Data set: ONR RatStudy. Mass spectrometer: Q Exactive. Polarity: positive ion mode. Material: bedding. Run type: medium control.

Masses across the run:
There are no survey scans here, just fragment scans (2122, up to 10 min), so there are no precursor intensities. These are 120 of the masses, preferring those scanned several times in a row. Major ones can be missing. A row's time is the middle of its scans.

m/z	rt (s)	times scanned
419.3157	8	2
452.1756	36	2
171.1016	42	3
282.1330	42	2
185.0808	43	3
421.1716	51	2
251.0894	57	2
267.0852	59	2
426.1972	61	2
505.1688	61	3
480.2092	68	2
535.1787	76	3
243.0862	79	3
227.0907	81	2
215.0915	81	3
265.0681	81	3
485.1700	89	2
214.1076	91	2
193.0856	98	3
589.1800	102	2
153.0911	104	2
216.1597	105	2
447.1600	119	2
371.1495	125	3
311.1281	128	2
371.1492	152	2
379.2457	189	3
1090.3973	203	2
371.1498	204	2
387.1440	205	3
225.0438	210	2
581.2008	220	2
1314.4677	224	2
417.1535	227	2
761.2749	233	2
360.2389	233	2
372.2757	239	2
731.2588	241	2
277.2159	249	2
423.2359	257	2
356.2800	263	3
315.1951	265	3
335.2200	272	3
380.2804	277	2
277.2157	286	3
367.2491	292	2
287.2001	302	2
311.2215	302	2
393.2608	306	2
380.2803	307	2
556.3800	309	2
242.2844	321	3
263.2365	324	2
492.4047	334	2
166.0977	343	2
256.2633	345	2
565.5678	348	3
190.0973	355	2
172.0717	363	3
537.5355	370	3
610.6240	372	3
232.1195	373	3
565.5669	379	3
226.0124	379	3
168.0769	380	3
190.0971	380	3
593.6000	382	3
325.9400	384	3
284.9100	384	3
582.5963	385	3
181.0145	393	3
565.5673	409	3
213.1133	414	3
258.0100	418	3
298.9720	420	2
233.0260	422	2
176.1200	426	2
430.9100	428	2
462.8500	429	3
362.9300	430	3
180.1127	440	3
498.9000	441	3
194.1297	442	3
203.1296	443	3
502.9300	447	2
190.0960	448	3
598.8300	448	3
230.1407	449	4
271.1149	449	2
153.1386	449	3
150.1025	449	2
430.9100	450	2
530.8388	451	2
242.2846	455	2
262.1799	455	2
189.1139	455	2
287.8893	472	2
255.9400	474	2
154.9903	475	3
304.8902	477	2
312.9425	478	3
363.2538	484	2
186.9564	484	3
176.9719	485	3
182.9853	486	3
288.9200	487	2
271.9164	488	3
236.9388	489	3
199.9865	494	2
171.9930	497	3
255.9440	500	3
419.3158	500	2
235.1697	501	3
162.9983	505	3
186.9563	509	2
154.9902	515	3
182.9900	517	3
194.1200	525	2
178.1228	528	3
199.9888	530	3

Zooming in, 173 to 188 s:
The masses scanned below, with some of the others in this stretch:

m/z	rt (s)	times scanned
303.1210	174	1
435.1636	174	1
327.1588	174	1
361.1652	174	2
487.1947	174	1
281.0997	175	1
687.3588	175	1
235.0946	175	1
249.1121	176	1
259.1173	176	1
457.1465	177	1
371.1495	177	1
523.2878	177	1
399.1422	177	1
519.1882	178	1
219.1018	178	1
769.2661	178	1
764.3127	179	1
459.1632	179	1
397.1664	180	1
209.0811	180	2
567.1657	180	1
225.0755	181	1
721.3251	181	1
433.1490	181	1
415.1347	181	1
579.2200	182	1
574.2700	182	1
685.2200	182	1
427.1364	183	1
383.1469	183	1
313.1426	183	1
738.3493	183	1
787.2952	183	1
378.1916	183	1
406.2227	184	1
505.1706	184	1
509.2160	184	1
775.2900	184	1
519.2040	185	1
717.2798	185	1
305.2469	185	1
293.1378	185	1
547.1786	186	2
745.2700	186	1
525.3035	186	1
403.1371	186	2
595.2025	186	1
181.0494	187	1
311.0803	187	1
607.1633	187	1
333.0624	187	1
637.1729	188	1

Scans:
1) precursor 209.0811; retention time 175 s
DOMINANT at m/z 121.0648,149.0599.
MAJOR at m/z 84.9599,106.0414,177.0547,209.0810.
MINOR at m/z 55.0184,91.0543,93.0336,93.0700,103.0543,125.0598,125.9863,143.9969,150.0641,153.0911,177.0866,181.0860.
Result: Composition C11H13O4+; not identified further. (p = 1.00).
Peaks: 209.0810 C11H13O4+ (precursor) | 181.0860 C10H13O3+ (loss of CO) | 177.0547 C10H9O3+ (loss of CH4O) | 153.0911 C9H13O2+ (loss of C2O2) | 149.0599 C9H9O2+ (loss of C2H4O2) | 125.0598 C7H9O2+ (loss of C4H4O2) | 121.0648 C8H9O+ (loss of C3H4O3) | 106.0414 C7H6O+• | 103.0543 C8H7+ | 93.0700 C7H9+ | 93.0336 C6H5O+ | 91.0543 C7H7+ | 55.0184 C3H3O+

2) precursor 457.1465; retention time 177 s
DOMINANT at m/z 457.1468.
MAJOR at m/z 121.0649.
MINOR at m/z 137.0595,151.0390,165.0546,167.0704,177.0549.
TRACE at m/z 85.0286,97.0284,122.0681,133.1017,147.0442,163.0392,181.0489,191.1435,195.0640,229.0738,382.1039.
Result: Best ion formula, uncertain: C22H26NaO9+. (p = 0.59).
Peaks: 457.1468 C22H26NaO9+ (precursor) | 195.0640 C8H12NaO4+ | 191.1435 C13H19O+ | 181.0489 C9H9O4+ | 177.0549 C10H9O3+ | 167.0704 C9H11O3+ | 165.0546 C9H9O3+ | 163.0392 C9H7O3+ | 151.0390 C8H7O3+ | 147.0442 C9H7O2+ | 137.0595 C8H9O2+ | 133.1017 C10H13+ | 121.0649 C8H9O+ | 97.0284 C5H5O2+ | 85.0286 C4H5O2+

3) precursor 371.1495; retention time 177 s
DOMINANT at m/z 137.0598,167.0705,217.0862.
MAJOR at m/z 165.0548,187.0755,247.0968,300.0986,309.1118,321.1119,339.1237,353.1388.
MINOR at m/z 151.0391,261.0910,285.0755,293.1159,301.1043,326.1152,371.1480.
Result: Composition C21H23O6+; not identified further. (p = 0.99).
Peaks: 371.1480 C21H23O6+ (precursor) | 353.1388 C21H21O5+ (loss of H2O) | 339.1237 C20H19O5+ (loss of CH4O) | 326.1152 C19H18O5+• | 321.1119 C20H17O4+ | 309.1118 C19H17O4+ (loss of C2H6O2) | 300.0986 C17H16O5+• | 293.1159 C19H17O3+ (loss of C2H6O3) | 285.0755 C16H13O5+ (loss of C5H10O) | 261.0910 C18H13O2+ | 247.0968 C14H15O4+ | 217.0862 C13H13O3+ | 187.0755 C12H11O2+ | 167.0705 C9H11O3+ | 165.0548 C9H9O3+ | 151.0391 C8H7O3+ | 137.0598 C8H9O2+

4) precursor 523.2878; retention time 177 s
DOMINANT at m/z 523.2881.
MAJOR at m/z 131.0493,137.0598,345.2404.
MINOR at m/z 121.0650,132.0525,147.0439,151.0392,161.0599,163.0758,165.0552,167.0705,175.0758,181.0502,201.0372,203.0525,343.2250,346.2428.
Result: Likely formula C26H44O9 ([M+Na]+, ion C26H44NaO9+). (p = 0.99).
Peaks: 523.2881 C26H44NaO9+ (precursor) | 345.2404 C20H34NaO3+ | 343.2250 C20H32NaO3+ | 203.0525 C6H12NaO6+ | 201.0372 C6H10NaO6+ | 181.0502 C9H9O4+ | 175.0758 C11H11O2+ | 167.0705 C9H11O3+ | 165.0552 C9H9O3+ | 163.0758 C10H11O2+ | 161.0599 C10H9O2+ | 151.0392 C8H7O3+ | 147.0439 C9H7O2+ | 137.0598 C8H9O2+ | 131.0493 C9H7O+ | 121.0650 C8H9O+

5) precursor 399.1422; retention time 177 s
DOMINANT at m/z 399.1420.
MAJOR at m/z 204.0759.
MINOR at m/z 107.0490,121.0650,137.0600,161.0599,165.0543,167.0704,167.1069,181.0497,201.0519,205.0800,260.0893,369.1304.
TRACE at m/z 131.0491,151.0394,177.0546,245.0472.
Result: Best ion formula, uncertain: C20H24NaO7+. (p = 0.61).
Peaks: 399.1420 C20H24NaO7+ (precursor) | 369.1304 C19H22NaO6+ (loss of CH2O) | 260.0893 C11H16O7+• | 204.0759 C10H13NaO3+• | 201.0519 C10H10NaO3+ | 181.0497 C9H9O4+ | 177.0546 C10H9O3+ | 167.1069 C10H15O2+ | 167.0704 C9H11O3+ | 165.0543 C9H9O3+ | 161.0599 C10H9O2+ | 151.0394 C8H7O3+ | 137.0600 C8H9O2+ | 131.0491 C9H7O+ | 121.0650 C8H9O+ | 107.0490 C7H7O+

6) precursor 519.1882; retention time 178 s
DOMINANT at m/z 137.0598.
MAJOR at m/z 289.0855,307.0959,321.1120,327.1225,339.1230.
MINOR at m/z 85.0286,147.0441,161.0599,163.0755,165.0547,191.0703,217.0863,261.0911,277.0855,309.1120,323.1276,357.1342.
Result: Composition C26H31O11+; not identified further. (p = 0.98).
Peaks: 357.1342 C20H21O6+ | 339.1230 C20H19O5+ | 327.1225 C19H19O5+ | 323.1276 C20H19O4+ | 321.1120 C20H17O4+ | 309.1120 C19H17O4+ | 307.0959 C19H15O4+ | 277.0855 C18H13O3+ | 261.0911 C18H13O2+ | 217.0863 C13H13O3+ | 191.0703 C11H11O3+ | 165.0547 C9H9O3+ | 163.0755 C10H11O2+ | 161.0599 C10H9O2+ | 147.0441 C9H7O2+ | 137.0598 C8H9O2+ | 85.0286 C4H5O2+

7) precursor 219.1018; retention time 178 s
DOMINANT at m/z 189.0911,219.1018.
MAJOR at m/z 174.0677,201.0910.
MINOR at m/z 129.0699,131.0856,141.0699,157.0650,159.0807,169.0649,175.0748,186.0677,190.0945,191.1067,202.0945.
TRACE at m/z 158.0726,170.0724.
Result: Composition C13H15O3+; not identified further. (p = 1.00).
Peaks: 219.1018 C13H15O3+ (precursor) | 201.0910 C13H13O2+ (loss of H2O) | 191.1067 C12H15O2+ (loss of CO) | 189.0911 C12H13O2+ (loss of CH2O) | 175.0748 C11H11O2+ (loss of C2H4O) | 174.0677 C11H10O2+• | 169.0649 C12H9O+ | 159.0807 C11H11O+ (loss of C2H4O2) | 157.0650 C11H9O+ (loss of C2H6O2) | 141.0699 C11H9+ (loss of C2H6O3) | 131.0856 C10H11+ (loss of C3H4O3) | 129.0699 C10H9+ (loss of C3H6O3)

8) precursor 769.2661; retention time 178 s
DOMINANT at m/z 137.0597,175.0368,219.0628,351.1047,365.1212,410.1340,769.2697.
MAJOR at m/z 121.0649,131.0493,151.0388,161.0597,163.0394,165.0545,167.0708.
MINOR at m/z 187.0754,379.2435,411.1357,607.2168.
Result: Likely formula C37H46O16 ([M+Na]+, ion C37H46NaO16+). This ion alone may not settle the call. (p = 0.72).
Peaks: 769.2697 C37H46NaO16+ (precursor) | 379.2435 C29H31+ | 351.1047 C15H20NaO8+ | 219.0628 C10H12NaO4+ | 187.0754 C12H11O2+ | 175.0368 C8H8NaO3+ | 167.0708 C9H11O3+ | 165.0545 C9H9O3+ | 163.0394 C9H7O3+ | 161.0597 C10H9O2+ | 151.0388 C8H7O3+ | 137.0597 C8H9O2+ | 131.0493 C9H7O+ | 121.0649 C8H9O+

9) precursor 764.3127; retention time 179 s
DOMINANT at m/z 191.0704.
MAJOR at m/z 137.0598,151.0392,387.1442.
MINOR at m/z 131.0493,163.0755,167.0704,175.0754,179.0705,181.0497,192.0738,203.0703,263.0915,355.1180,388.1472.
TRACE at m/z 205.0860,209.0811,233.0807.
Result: Appears at about the same time as scan 8, and together they fit one molecule, C37H46O16, as [M+Na]+ there and [M+NH4]+ here. So this ion is probably C37H50NO16+.
Peaks: 387.1442 C21H23O7+ | 355.1180 C20H19O6+ | 263.0915 C14H15O5+ | 233.0807 C13H13O4+ | 209.0811 C11H13O4+ | 205.0860 C12H13O3+ | 203.0703 C12H11O3+ | 191.0704 C11H11O3+ | 181.0497 C9H9O4+ | 179.0705 C10H11O3+ | 175.0754 C11H11O2+ | 167.0704 C9H11O3+ | 163.0755 C10H11O2+ | 151.0392 C8H7O3+ | 137.0598 C8H9O2+ | 131.0493 C9H7O+

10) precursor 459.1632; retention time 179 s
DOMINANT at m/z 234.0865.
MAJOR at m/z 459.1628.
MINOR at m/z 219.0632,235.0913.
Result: Likely formula C22H28O9 ([M+Na]+, ion C22H28NaO9+). (p = 0.95).
Peaks: 459.1628 C22H28NaO9+ (precursor) | 234.0865 C11H15NaO4+• | 219.0632 C10H12NaO4+
Ranked candidates for C22H28O9 [M+Na]+: 0.17 COc1cc(C(=O)C(CO)Oc2c(OC)cc(CCCO)cc2OC)cc(OC)c1O (in silico) | 0.83 not listed

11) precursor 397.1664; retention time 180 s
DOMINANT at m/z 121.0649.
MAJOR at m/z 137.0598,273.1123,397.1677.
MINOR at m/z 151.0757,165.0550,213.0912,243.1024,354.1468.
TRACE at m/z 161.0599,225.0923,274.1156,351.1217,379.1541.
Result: Best ion formula, uncertain: C23H25O6+. This scan alone may not settle the call. (p = 0.83).
Peaks: 397.1677 C23H25O6+ (precursor) | 379.1541 C23H23O5+ (loss of H2O) | 351.1217 C21H19O5+ (loss of C2H6O) | 273.1123 C16H17O4+ | 243.1024 C15H15O3+ | 225.0923 C15H13O2+ | 213.0912 C14H13O2+ | 165.0550 C9H9O3+ | 161.0599 C10H9O2+ | 151.0757 C9H11O2+ | 137.0598 C8H9O2+ | 121.0649 C8H9O+

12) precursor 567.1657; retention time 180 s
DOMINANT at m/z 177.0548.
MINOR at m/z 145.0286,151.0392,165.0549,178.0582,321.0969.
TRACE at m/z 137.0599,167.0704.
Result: Formula candidates: C21H31N2O16+ 0.27.

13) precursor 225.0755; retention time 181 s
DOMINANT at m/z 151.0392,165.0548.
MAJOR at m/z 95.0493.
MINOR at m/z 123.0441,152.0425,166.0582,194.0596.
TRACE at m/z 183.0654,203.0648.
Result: Composition C11H13O5+; not identified further. (p = 1.00).
Peaks: 183.0654 C9H11O4+ (loss of C2H2O) | 165.0548 C9H9O3+ (loss of C2H4O2) | 151.0392 C8H7O3+ (loss of C3H6O2) | 123.0441 C7H7O2+ | 95.0493 C6H7O+
Ranked candidates for C11H14O6 [M+H-H2O]+: 0.15 Elenolic acid, COC(=O)C1=COC(C)C(C=O)C1CC(=O)O | 0.85 not listed

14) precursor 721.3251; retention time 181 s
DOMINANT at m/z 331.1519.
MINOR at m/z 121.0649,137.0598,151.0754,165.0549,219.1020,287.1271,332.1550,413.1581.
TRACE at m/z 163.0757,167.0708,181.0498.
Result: Unknown.

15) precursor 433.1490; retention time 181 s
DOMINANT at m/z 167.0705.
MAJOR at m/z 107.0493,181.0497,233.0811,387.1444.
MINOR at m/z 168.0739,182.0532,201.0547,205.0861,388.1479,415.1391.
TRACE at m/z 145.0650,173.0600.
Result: Likely formula C22H24O9 ([M+H]+, ion C22H25O9+). (p = 0.95).
Peaks: 415.1391 C22H23O8+ (loss of H2O) | 387.1444 C21H23O7+ (loss of CH2O2) | 233.0811 C13H13O4+ | 205.0861 C12H13O3+ | 201.0547 C12H9O3+ | 181.0497 C9H9O4+ | 173.0600 C11H9O2+ | 167.0705 C9H11O3+ | 145.0650 C10H9O+ | 107.0493 C7H7O+
Ranked candidates for C22H24O9 [M+H]+: 0.08 COc1cc(CC2C(=O)OCC2C(=O)c2cc(OC)c(O)c(OC)c2)cc(OC)c1O (in silico) | 0.04 COc1cc(C2OC(=O)C3C(c4cc(OC)c(O)c(OC)c4)OCC23)cc(OC)c1O (in silico) | 0.03 COc1cc(CC2COC(=O)C2C(=O)c2cc(OC)c(O)c(OC)c2)cc(OC)c1O (in silico) | 0.85 not listed

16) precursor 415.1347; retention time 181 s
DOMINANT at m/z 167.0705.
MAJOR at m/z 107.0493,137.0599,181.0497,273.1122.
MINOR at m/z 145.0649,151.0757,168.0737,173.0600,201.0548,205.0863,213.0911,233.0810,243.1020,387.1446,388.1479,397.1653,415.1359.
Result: Likely formula C20H24O8 ([M+Na]+, ion C20H24NaO8+). This scan alone may not settle the call. (p = 0.80).
Peaks: 415.1359 C20H24NaO8+ (precursor) | 273.1122 C16H17O4+ | 243.1020 C15H15O3+ | 233.0810 C13H13O4+ | 213.0911 C14H13O2+ | 205.0863 C12H13O3+ | 201.0548 C12H9O3+ | 181.0497 C9H9O4+ | 173.0600 C11H9O2+ | 167.0705 C9H11O3+ | 151.0757 C9H11O2+ | 145.0649 C10H9O+ | 137.0599 C8H9O2+ | 107.0493 C7H7O+

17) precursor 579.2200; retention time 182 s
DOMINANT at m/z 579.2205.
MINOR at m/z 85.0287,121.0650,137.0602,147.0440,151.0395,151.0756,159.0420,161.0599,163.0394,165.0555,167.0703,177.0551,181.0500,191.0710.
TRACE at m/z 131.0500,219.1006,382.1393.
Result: Likely formula C30H36O10 ([M+Na]+, ion C30H36NaO10+). (p = 0.98).
Peaks: 579.2205 C30H36NaO10+ (precursor) | 191.0710 C11H11O3+ | 181.0500 C9H9O4+ | 177.0551 C10H9O3+ | 167.0703 C9H11O3+ | 165.0555 C9H9O3+ | 163.0394 C9H7O3+ | 161.0599 C10H9O2+ | 159.0420 C8H8NaO2+ | 151.0756 C9H11O2+ | 151.0395 C8H7O3+ | 147.0440 C9H7O2+ | 137.0602 C8H9O2+ | 131.0500 C9H7O+ | 121.0650 C8H9O+ | 85.0287 C4H5O2+

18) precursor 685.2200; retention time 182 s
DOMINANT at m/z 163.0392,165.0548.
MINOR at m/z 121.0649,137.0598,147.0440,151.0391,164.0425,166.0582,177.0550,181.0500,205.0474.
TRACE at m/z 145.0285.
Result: Formula candidates: C28H37N4O16+ 0.15.

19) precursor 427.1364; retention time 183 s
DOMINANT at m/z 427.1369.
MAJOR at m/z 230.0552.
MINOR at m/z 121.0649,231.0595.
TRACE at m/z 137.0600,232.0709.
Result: Likely formula C21H24O8 ([M+Na]+, ion C21H24NaO8+). (p = 0.98).
Peaks: 427.1369 C21H24NaO8+ (precursor) | 232.0709 C11H13NaO4+• | 230.0552 C11H11NaO4+• | 137.0600 C8H9O2+ | 121.0649 C8H9O+
Ranked candidates for C21H24O8 [M+Na]+: 0.10 armaosigenin, COc1cc(C(O)C(CO)Oc2c(OC)cc(C=CC=O)cc2OC)ccc1O | 0.90 not listed

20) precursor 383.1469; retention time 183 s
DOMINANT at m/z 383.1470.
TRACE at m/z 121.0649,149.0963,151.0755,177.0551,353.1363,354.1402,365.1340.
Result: Best ion formula, uncertain: C20H24NaO6+. (p = 0.68).
Peaks: 383.1470 C20H24NaO6+ (precursor) | 353.1363 C19H22NaO5+ (loss of CH2O) | 177.0551 C10H9O3+ | 151.0755 C9H11O2+ | 149.0963 C10H13O+ | 121.0649 C8H9O+

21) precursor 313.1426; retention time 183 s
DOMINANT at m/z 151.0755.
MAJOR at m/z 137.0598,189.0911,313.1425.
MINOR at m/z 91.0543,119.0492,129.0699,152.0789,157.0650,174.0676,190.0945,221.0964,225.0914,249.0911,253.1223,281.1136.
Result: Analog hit: 1-(4-hydroxy-3-methoxyphenyl)-6-methoxy-2,3-dimethyl-3,4-dihydro-1H-naphthalene-2,7-diol | COc1cc(C2c3cc(O)c(OC)cc3CC(C)C2(C)O)ccc1O | [M+H-H2O]+ | delta -14.0157 | -CH2. 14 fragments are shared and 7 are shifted. Ion formula C19H21O4+. The formula is firmer than the structure.
Peaks: 313.1425 C19H21O4+ (precursor) | 225.0914 C15H13O2+ (loss of C4H8O2) | 189.0911 C12H13O2+ | 157.0650 C11H9O+ | 151.0755 C9H11O2+ | 137.0598 C8H9O2+ | 129.0699 C10H9+ | 119.0492 C8H7O+ | 91.0543 C7H7+

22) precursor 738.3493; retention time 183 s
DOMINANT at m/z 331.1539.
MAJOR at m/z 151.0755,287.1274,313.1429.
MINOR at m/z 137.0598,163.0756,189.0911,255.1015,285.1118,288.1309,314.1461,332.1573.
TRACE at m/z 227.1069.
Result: Best ion formula, uncertain: C41H48N5O8+. This scan alone may not settle the call. (p = 0.73).
Peaks: 313.1429 C19H21O4+ | 287.1274 C17H19O4+ | 285.1118 C17H17O4+ | 255.1015 C16H15O3+ | 227.1069 C15H15O2+ | 189.0911 C12H13O2+ | 163.0756 C10H11O2+ | 151.0755 C9H11O2+ | 137.0598 C8H9O2+

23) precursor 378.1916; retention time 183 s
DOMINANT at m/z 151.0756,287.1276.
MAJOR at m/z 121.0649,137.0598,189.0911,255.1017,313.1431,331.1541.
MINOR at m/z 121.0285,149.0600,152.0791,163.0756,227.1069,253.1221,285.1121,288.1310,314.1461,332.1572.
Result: Tentatively Dihydrodehydrodiconiferyl alcohol, COc1cc(C2Oc3c(OC)cc(CCCO)cc3C2CO)ccc1O or a related isomer (C20H24O6, [M+NH4]+). (p = 0.62).
Peaks: 331.1541 C19H23O5+ (loss of CH5NO) | 313.1431 C19H21O4+ | 287.1276 C17H19O4+ (loss of C3H9NO2) | 285.1121 C17H17O4+ | 253.1221 C17H17O2+ | 227.1069 C15H15O2+ | 189.0911 C12H13O2+ | 163.0756 C10H11O2+ | 151.0756 C9H11O2+ | 149.0600 C9H9O2+ | 137.0598 C8H9O2+ | 121.0649 C8H9O+ | 121.0285 C7H5O2+
Ranked candidates for C20H24O6 [M+NH4]+: 0.35 Dihydrodehydrodiconiferyl alcohol, COc1cc(C2Oc3c(OC)cc(CCCO)cc3C2CO)ccc1O | 0.06 COc1cc(C2Oc3c(OC)cc(C(O)C(C)O)cc3C2C)ccc1O | 0.59 not listed

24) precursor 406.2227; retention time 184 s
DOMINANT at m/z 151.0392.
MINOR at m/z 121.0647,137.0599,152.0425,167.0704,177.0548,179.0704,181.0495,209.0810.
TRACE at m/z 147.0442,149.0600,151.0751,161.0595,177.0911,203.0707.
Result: Likely formula C22H28O6 ([M+NH4]+, ion C22H32NO6+). (p = 0.98).
Peaks: 209.0810 C11H13O4+ | 203.0707 C12H11O3+ | 181.0495 C9H9O4+ | 179.0704 C10H11O3+ | 177.0911 C11H13O2+ | 177.0548 C10H9O3+ | 167.0704 C9H11O3+ | 161.0595 C10H9O2+ | 151.0751 C9H11O2+ | 151.0392 C8H7O3+ | 149.0600 C9H9O2+ | 147.0442 C9H7O2+ | 137.0599 C8H9O2+ | 121.0647 C8H9O+

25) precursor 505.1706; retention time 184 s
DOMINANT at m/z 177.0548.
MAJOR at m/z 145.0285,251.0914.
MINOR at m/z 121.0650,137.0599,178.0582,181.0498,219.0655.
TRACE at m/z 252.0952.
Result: Composition C25H29O11+; not identified further. (p = 0.98).
Peaks: 251.0914 C13H15O5+ | 219.0655 C12H11O4+ | 181.0498 C9H9O4+ | 177.0548 C10H9O3+ | 145.0285 C9H5O2+ | 137.0599 C8H9O2+ | 121.0650 C8H9O+

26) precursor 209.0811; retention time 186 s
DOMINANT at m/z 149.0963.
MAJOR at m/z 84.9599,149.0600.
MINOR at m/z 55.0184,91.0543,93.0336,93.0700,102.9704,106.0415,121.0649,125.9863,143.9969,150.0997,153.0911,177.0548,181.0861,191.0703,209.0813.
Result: Composition C11H13O4+; not identified further. (p = 1.00).
Peaks: 209.0813 C11H13O4+ (precursor) | 191.0703 C11H11O3+ (loss of H2O) | 181.0861 C10H13O3+ (loss of CO) | 177.0548 C10H9O3+ (loss of CH4O) | 153.0911 C9H13O2+ (loss of C2O2) | 149.0600 C9H9O2+ (loss of C2H4O2) | 121.0649 C8H9O+ (loss of C3H4O3) | 106.0415 C7H6O+• | 93.0700 C7H9+ | 93.0336 C6H5O+ | 91.0543 C7H7+ | 55.0184 C3H3O+

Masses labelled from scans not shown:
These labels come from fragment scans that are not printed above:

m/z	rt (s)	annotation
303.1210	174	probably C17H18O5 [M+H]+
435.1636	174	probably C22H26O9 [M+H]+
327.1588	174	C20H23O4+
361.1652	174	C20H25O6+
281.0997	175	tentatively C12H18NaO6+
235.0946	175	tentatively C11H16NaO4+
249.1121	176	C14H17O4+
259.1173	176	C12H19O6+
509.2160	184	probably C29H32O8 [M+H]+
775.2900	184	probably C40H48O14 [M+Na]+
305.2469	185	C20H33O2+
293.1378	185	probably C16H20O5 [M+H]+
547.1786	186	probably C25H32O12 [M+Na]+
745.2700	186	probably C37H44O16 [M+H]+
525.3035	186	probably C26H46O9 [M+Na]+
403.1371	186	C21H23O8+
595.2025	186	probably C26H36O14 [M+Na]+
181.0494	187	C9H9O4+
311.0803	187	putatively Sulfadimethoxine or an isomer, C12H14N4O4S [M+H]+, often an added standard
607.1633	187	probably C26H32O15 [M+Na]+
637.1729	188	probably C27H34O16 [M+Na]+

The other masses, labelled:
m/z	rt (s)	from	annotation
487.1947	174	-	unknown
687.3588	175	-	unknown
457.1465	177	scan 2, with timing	probably [M+Na]+ of the molecule that gives 435.1636 (C22H26O9)
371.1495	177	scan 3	C21H23O6+
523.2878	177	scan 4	probably C26H44O9 [M+Na]+
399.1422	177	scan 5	tentatively C20H24NaO7+
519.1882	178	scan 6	C26H31O11+
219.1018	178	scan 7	C13H15O3+
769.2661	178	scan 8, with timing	probably [M+Na]+ of the molecule that gives 764.3127 (C37H46O16)
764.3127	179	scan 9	probably C37H46O16 [M+NH4]+
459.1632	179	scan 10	probably C22H28O9 [M+Na]+
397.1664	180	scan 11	tentatively C23H25O6+
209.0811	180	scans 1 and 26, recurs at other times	C11H13O4+ (perhaps background, or a peak's tail)
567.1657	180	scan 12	unknown
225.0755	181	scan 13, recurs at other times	C11H13O5+ (perhaps background, or a peak's tail)
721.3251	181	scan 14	unknown
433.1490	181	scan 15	probably C22H24O9 [M+H]+
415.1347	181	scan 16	probably C20H24O8 [M+Na]+
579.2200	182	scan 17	probably C30H36O10 [M+Na]+
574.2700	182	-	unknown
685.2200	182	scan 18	unknown
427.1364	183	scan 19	probably C21H24O8 [M+Na]+
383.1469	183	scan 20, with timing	probably [M+Na]+ of the molecule that gives 378.1916 (tentatively Dihydrodehydrodiconiferyl alcohol or an isomer)
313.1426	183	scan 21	C19H21O4+
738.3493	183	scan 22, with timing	tentatively C41H48N5O8+, though it may just be [2M+NH4]+ of the molecule that gives 378.1916 (tentatively Dihydrodehydrodiconiferyl alcohol or an isomer)
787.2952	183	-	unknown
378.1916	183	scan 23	tentatively Dihydrodehydrodiconiferyl alcohol or an isomer, C20H24O6 [M+NH4]+
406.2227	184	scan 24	probably C22H28O6 [M+NH4]+
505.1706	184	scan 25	C25H29O11+
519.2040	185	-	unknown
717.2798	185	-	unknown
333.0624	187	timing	probably [M+Na]+ of the molecule that gives 311.0803 (putatively Sulfadimethoxine or an isomer), often an added standard

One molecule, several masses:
- At 174 s, 2 masses probably come from one molecule, C22H26O9: 435.1636 [M+H]+ and 457.1465 [M+Na]+.
- At 179 s, 2 masses probably come from one molecule, C37H46O16: 764.3127 [M+NH4]+ and 769.2661 [M+Na]+.
- At 183 s, 2 masses probably come from one molecule, tentatively Dihydrodehydrodiconiferyl alcohol or an isomer (C20H24O6): 378.1916 [M+NH4]+ and 383.1469 [M+Na]+.
- At 187 s, 2 masses probably come from one molecule, putatively Sulfadimethoxine or an isomer (C12H14N4O4S), often an added standard: 311.0803 [M+H]+ and 333.0624 [M+Na]+.